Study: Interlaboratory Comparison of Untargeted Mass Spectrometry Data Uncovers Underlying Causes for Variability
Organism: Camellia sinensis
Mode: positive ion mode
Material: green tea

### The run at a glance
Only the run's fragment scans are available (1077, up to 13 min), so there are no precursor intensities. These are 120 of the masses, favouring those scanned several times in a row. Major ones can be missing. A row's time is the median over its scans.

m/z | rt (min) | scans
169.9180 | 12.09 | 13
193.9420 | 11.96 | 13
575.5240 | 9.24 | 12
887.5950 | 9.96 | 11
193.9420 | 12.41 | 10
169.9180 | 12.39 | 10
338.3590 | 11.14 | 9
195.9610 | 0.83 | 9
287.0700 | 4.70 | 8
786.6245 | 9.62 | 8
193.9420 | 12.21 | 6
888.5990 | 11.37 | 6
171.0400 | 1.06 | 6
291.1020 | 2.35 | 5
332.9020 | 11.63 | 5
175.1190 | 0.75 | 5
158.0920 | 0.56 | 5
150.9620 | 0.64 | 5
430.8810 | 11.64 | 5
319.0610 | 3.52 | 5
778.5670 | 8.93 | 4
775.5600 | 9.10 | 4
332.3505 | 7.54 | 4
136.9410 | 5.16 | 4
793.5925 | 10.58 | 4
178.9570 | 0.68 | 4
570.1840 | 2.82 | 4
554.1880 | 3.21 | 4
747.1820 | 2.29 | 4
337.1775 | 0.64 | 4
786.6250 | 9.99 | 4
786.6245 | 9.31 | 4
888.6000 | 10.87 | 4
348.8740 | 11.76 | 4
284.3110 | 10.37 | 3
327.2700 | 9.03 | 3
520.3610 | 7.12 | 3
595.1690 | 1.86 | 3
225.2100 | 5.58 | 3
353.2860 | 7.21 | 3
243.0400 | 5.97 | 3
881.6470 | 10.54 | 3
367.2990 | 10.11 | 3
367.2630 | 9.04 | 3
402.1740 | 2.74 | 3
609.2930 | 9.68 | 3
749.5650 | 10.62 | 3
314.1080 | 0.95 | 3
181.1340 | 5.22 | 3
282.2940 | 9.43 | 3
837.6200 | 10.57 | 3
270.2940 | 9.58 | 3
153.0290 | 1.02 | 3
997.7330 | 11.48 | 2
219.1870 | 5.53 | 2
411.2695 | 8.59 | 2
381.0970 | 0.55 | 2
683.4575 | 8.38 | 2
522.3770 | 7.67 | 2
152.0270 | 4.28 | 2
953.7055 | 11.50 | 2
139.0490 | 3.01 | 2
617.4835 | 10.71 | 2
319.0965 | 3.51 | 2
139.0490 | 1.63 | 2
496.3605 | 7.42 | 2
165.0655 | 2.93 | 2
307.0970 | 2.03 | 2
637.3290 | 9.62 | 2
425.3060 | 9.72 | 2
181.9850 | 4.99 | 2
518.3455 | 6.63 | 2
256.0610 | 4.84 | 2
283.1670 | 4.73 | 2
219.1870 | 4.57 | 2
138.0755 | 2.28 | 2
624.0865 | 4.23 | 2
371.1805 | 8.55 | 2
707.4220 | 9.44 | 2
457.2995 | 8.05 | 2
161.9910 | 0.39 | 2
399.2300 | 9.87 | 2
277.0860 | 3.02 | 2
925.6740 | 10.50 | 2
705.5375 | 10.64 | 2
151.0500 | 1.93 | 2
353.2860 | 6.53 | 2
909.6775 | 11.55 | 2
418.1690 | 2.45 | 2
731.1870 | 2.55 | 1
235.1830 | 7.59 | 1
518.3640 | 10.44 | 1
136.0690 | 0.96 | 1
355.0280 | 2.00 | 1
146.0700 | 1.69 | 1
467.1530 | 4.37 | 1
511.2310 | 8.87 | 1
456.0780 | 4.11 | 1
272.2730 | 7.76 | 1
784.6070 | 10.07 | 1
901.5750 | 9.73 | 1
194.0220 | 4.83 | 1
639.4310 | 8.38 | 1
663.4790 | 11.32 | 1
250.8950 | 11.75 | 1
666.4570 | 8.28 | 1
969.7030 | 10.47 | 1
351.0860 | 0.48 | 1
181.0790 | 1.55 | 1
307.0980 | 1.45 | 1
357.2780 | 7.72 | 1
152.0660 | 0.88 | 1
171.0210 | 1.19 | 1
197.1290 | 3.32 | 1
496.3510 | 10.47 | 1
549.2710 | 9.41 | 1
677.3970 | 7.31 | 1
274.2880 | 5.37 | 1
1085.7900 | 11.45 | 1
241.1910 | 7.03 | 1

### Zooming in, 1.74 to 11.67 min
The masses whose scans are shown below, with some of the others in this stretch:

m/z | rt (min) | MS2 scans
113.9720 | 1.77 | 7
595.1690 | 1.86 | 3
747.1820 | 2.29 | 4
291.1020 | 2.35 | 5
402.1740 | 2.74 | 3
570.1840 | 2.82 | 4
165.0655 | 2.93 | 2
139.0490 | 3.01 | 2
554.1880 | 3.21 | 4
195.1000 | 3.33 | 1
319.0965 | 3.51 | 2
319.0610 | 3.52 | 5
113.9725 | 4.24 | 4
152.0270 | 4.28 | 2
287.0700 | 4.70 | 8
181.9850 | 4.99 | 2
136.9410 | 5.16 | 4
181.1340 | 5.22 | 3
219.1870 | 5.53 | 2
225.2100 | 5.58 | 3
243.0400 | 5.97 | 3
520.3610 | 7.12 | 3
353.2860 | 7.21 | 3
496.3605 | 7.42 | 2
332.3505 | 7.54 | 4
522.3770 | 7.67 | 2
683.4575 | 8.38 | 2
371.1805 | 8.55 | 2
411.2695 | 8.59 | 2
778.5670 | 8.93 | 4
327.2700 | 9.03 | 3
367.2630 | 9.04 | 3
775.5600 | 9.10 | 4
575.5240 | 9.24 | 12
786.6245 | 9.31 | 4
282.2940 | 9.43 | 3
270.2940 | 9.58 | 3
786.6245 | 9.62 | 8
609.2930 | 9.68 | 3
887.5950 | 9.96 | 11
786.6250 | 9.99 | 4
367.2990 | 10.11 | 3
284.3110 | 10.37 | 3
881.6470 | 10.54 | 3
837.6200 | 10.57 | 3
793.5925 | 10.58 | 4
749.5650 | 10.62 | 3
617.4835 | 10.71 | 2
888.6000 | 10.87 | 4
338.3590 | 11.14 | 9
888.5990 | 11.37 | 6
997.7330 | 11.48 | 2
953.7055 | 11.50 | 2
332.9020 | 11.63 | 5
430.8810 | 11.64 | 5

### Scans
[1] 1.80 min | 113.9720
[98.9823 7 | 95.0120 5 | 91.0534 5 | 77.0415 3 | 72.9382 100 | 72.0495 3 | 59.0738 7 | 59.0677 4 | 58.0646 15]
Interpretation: Reads as inorganic or metal-containing ion.

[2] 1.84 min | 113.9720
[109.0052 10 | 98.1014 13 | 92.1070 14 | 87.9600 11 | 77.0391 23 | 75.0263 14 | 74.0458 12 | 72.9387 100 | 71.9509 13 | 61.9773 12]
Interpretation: Reads as inorganic or metal-containing ion. This scan alone may not settle the call.

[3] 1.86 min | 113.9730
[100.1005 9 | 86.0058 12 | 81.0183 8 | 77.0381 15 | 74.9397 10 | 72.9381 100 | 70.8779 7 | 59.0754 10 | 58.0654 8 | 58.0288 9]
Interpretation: Reads as inorganic or metal-containing ion. This scan alone may not settle the call.

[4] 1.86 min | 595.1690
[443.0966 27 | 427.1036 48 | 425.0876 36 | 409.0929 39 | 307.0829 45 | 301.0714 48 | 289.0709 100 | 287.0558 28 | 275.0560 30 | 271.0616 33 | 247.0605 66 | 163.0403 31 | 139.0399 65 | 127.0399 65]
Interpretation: Ion formula probably C27H31O15+. This scan alone may not settle the call.
Peaks: 127.0399 C6H7O3+ | 139.0399 C7H7O3+ | 163.0403 C9H7O3+ | 247.0605 C13H11O5+ | 271.0616 C15H11O5+ | 275.0560 C14H11O6+ | 287.0558 C15H11O6+ | 289.0709 C15H13O6+ | 301.0714 C16H13O6+ | 307.0829 C15H15O7+ | 427.1036 C22H19O9+ | 443.0966 C22H19O10+
Candidates for C27H31O15 [M]+, with the chance of each: 15% Cyanidin-3-O-rutinoside, CC1OC(OCC2OC(Oc3cc4c(O)cc(O)cc4[o+]c3-c3ccc(O)c(O)c3)C(O)C(O)C2O)C(O)C(O)C1O | 85% none of these

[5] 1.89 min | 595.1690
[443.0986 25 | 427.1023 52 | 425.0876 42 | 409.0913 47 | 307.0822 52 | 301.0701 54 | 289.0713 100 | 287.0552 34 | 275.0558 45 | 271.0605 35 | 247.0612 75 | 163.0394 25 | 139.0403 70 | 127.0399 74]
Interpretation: Ion formula probably C27H31O15+. This scan alone may not settle the call.
Peaks: 127.0399 C6H7O3+ | 139.0403 C7H7O3+ | 163.0394 C9H7O3+ | 247.0612 C13H11O5+ | 271.0605 C15H11O5+ | 275.0558 C14H11O6+ | 287.0552 C15H11O6+ | 289.0713 C15H13O6+ | 301.0701 C16H13O6+ | 307.0822 C15H15O7+ | 427.1023 C22H19O9+ | 443.0986 C22H19O10+

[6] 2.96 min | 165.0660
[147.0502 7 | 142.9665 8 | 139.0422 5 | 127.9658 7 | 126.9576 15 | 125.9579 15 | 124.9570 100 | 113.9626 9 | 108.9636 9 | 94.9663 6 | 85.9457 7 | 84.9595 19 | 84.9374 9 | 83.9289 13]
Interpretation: Reads as inorganic or metal-containing ion. This scan alone may not settle the call.

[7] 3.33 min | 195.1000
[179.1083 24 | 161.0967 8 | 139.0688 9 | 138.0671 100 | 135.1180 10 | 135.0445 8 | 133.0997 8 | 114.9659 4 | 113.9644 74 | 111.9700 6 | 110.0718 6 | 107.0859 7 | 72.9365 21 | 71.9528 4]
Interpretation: Ion formula probably C11H15O3+. This scan alone may not settle the call.

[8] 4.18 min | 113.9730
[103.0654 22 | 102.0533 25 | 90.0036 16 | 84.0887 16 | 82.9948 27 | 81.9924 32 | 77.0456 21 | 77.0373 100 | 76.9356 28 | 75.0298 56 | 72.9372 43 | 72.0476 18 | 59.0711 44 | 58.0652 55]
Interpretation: Reads as inorganic or metal-containing ion. This scan alone may not settle the call.

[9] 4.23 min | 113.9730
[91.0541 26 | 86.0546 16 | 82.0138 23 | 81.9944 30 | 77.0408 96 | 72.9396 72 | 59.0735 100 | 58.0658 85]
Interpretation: Reads as inorganic or metal-containing ion. This scan alone may not settle the call.

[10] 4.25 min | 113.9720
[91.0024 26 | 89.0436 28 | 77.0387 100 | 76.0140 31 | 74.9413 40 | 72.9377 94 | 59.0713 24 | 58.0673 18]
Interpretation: Reads as inorganic or metal-containing ion. This scan alone may not settle the call.

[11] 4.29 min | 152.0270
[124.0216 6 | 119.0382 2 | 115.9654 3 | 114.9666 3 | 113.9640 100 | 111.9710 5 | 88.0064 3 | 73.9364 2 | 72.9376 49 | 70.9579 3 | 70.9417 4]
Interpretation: Reads as inorganic or metal-containing ion.

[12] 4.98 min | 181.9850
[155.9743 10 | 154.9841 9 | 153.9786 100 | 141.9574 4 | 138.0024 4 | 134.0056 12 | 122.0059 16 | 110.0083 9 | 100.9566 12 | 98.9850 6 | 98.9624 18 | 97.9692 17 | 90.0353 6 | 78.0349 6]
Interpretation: Reads as inorganic or metal-containing ion.

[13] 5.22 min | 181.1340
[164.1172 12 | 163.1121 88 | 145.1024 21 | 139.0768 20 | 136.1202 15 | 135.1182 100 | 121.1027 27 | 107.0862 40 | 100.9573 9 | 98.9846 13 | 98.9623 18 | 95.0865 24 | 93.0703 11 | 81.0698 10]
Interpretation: Ion formula probably C10H17N2O+. Another ion of the same compound would help confirm this.

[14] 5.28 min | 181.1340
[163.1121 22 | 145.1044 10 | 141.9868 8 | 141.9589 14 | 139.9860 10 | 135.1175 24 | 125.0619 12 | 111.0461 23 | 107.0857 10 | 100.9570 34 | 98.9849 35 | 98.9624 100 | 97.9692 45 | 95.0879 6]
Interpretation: Ion formula probably C10H17N2O+. Another ion of the same compound would help confirm this. Some main peaks are unassigned, so the spectrum may be mixed.

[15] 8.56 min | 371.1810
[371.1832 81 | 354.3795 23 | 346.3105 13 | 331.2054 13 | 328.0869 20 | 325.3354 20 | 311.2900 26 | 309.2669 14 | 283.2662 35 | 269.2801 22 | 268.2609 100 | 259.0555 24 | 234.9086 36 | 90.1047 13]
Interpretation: Reads as siloxane background ion. This scan alone may not settle the call.

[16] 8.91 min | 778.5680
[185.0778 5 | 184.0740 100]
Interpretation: Likely formula C41H80NO10P ([M+H]+, ion C41H81NO10P+).

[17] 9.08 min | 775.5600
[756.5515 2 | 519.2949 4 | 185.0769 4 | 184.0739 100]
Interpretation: Ion formula probably C41H80N2O9P+.

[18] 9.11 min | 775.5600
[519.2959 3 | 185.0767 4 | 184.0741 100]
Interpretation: Ion formula probably C41H80N2O9P+.

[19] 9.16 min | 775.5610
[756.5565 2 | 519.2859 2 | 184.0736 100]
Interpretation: Ion formula probably C41H80N2O9P+. This scan alone may not settle the call.
Peaks: 184.0736 C5H15NO4P+

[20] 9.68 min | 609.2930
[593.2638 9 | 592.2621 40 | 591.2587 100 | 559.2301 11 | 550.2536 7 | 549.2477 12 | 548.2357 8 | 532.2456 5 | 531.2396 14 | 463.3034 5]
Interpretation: Reads as siloxane background ion. This scan alone may not settle the call.

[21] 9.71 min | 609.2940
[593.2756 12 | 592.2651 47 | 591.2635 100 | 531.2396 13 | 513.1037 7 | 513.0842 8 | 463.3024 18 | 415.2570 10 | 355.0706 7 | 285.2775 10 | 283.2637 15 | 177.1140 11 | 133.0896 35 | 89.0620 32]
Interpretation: Reads as siloxane background ion. This scan alone may not settle the call.

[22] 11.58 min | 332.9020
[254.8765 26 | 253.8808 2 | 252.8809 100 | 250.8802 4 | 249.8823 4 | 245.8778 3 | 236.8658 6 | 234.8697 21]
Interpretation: Reads as inorganic or metal-containing ion.

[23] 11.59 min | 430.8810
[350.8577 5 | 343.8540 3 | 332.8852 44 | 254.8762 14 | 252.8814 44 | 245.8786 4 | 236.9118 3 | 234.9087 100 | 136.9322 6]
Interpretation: Reads as inorganic or metal-containing ion.

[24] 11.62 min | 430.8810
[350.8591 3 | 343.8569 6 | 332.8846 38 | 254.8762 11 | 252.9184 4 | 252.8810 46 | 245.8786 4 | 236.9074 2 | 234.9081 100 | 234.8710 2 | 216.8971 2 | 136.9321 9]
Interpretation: Reads as inorganic or metal-containing ion.

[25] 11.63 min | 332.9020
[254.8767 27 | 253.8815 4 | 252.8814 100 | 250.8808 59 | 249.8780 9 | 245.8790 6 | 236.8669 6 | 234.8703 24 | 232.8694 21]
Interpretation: Reads as inorganic or metal-containing ion.

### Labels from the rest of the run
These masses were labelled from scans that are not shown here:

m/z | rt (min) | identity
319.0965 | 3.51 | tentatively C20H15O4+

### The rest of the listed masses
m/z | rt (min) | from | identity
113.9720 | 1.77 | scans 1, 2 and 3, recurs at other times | probably an inorganic or metal-containing ion (perhaps background, or a peak's tail)
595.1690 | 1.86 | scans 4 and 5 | tentatively C27H31O15+
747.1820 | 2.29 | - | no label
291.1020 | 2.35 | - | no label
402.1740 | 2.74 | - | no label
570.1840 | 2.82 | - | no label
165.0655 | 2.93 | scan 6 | probably an inorganic or metal-containing ion
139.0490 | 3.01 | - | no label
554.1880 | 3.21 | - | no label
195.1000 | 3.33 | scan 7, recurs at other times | tentatively C11H15O3+ (perhaps background, or a peak's tail)
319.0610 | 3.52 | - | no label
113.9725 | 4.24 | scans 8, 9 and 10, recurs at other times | probably an inorganic or metal-containing ion (perhaps background, or a peak's tail)
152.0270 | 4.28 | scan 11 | probably an inorganic or metal-containing ion
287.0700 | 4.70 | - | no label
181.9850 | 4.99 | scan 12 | probably an inorganic or metal-containing ion
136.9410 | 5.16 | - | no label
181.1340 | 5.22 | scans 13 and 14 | tentatively C10H17N2O+
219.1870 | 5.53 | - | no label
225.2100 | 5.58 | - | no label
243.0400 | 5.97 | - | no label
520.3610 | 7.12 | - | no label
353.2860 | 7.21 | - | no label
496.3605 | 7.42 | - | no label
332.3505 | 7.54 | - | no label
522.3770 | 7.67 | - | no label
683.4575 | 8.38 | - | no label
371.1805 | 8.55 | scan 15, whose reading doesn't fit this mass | no label
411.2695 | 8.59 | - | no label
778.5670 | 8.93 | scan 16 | probably C41H80NO10P [M+H]+
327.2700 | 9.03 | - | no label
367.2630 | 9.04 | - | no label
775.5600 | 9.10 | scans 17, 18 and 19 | tentatively C41H80N2O9P+
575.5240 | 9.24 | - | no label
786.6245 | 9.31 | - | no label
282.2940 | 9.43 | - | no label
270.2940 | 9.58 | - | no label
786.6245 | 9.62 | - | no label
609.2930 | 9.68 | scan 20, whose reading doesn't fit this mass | no label
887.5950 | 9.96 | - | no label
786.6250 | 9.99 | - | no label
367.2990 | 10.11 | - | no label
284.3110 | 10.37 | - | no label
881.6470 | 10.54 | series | probably a PEG-type polymer or detergent, one of a series 44.026 Da apart in neutral mass
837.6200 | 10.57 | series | probably a PEG-type polymer or detergent, one of a series 44.026 Da apart in neutral mass
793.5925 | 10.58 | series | probably a PEG-type polymer or detergent, one of a series 44.026 Da apart in neutral mass
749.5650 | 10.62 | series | probably a PEG-type polymer or detergent, one of a series 44.026 Da apart in neutral mass
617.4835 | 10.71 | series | probably a PEG-type polymer or detergent, one of a series 44.026 Da apart in neutral mass
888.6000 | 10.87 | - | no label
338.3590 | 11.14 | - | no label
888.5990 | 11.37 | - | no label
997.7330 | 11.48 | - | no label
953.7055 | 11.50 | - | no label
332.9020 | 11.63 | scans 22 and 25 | probably an inorganic or metal-containing ion
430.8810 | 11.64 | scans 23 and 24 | probably an inorganic or metal-containing ion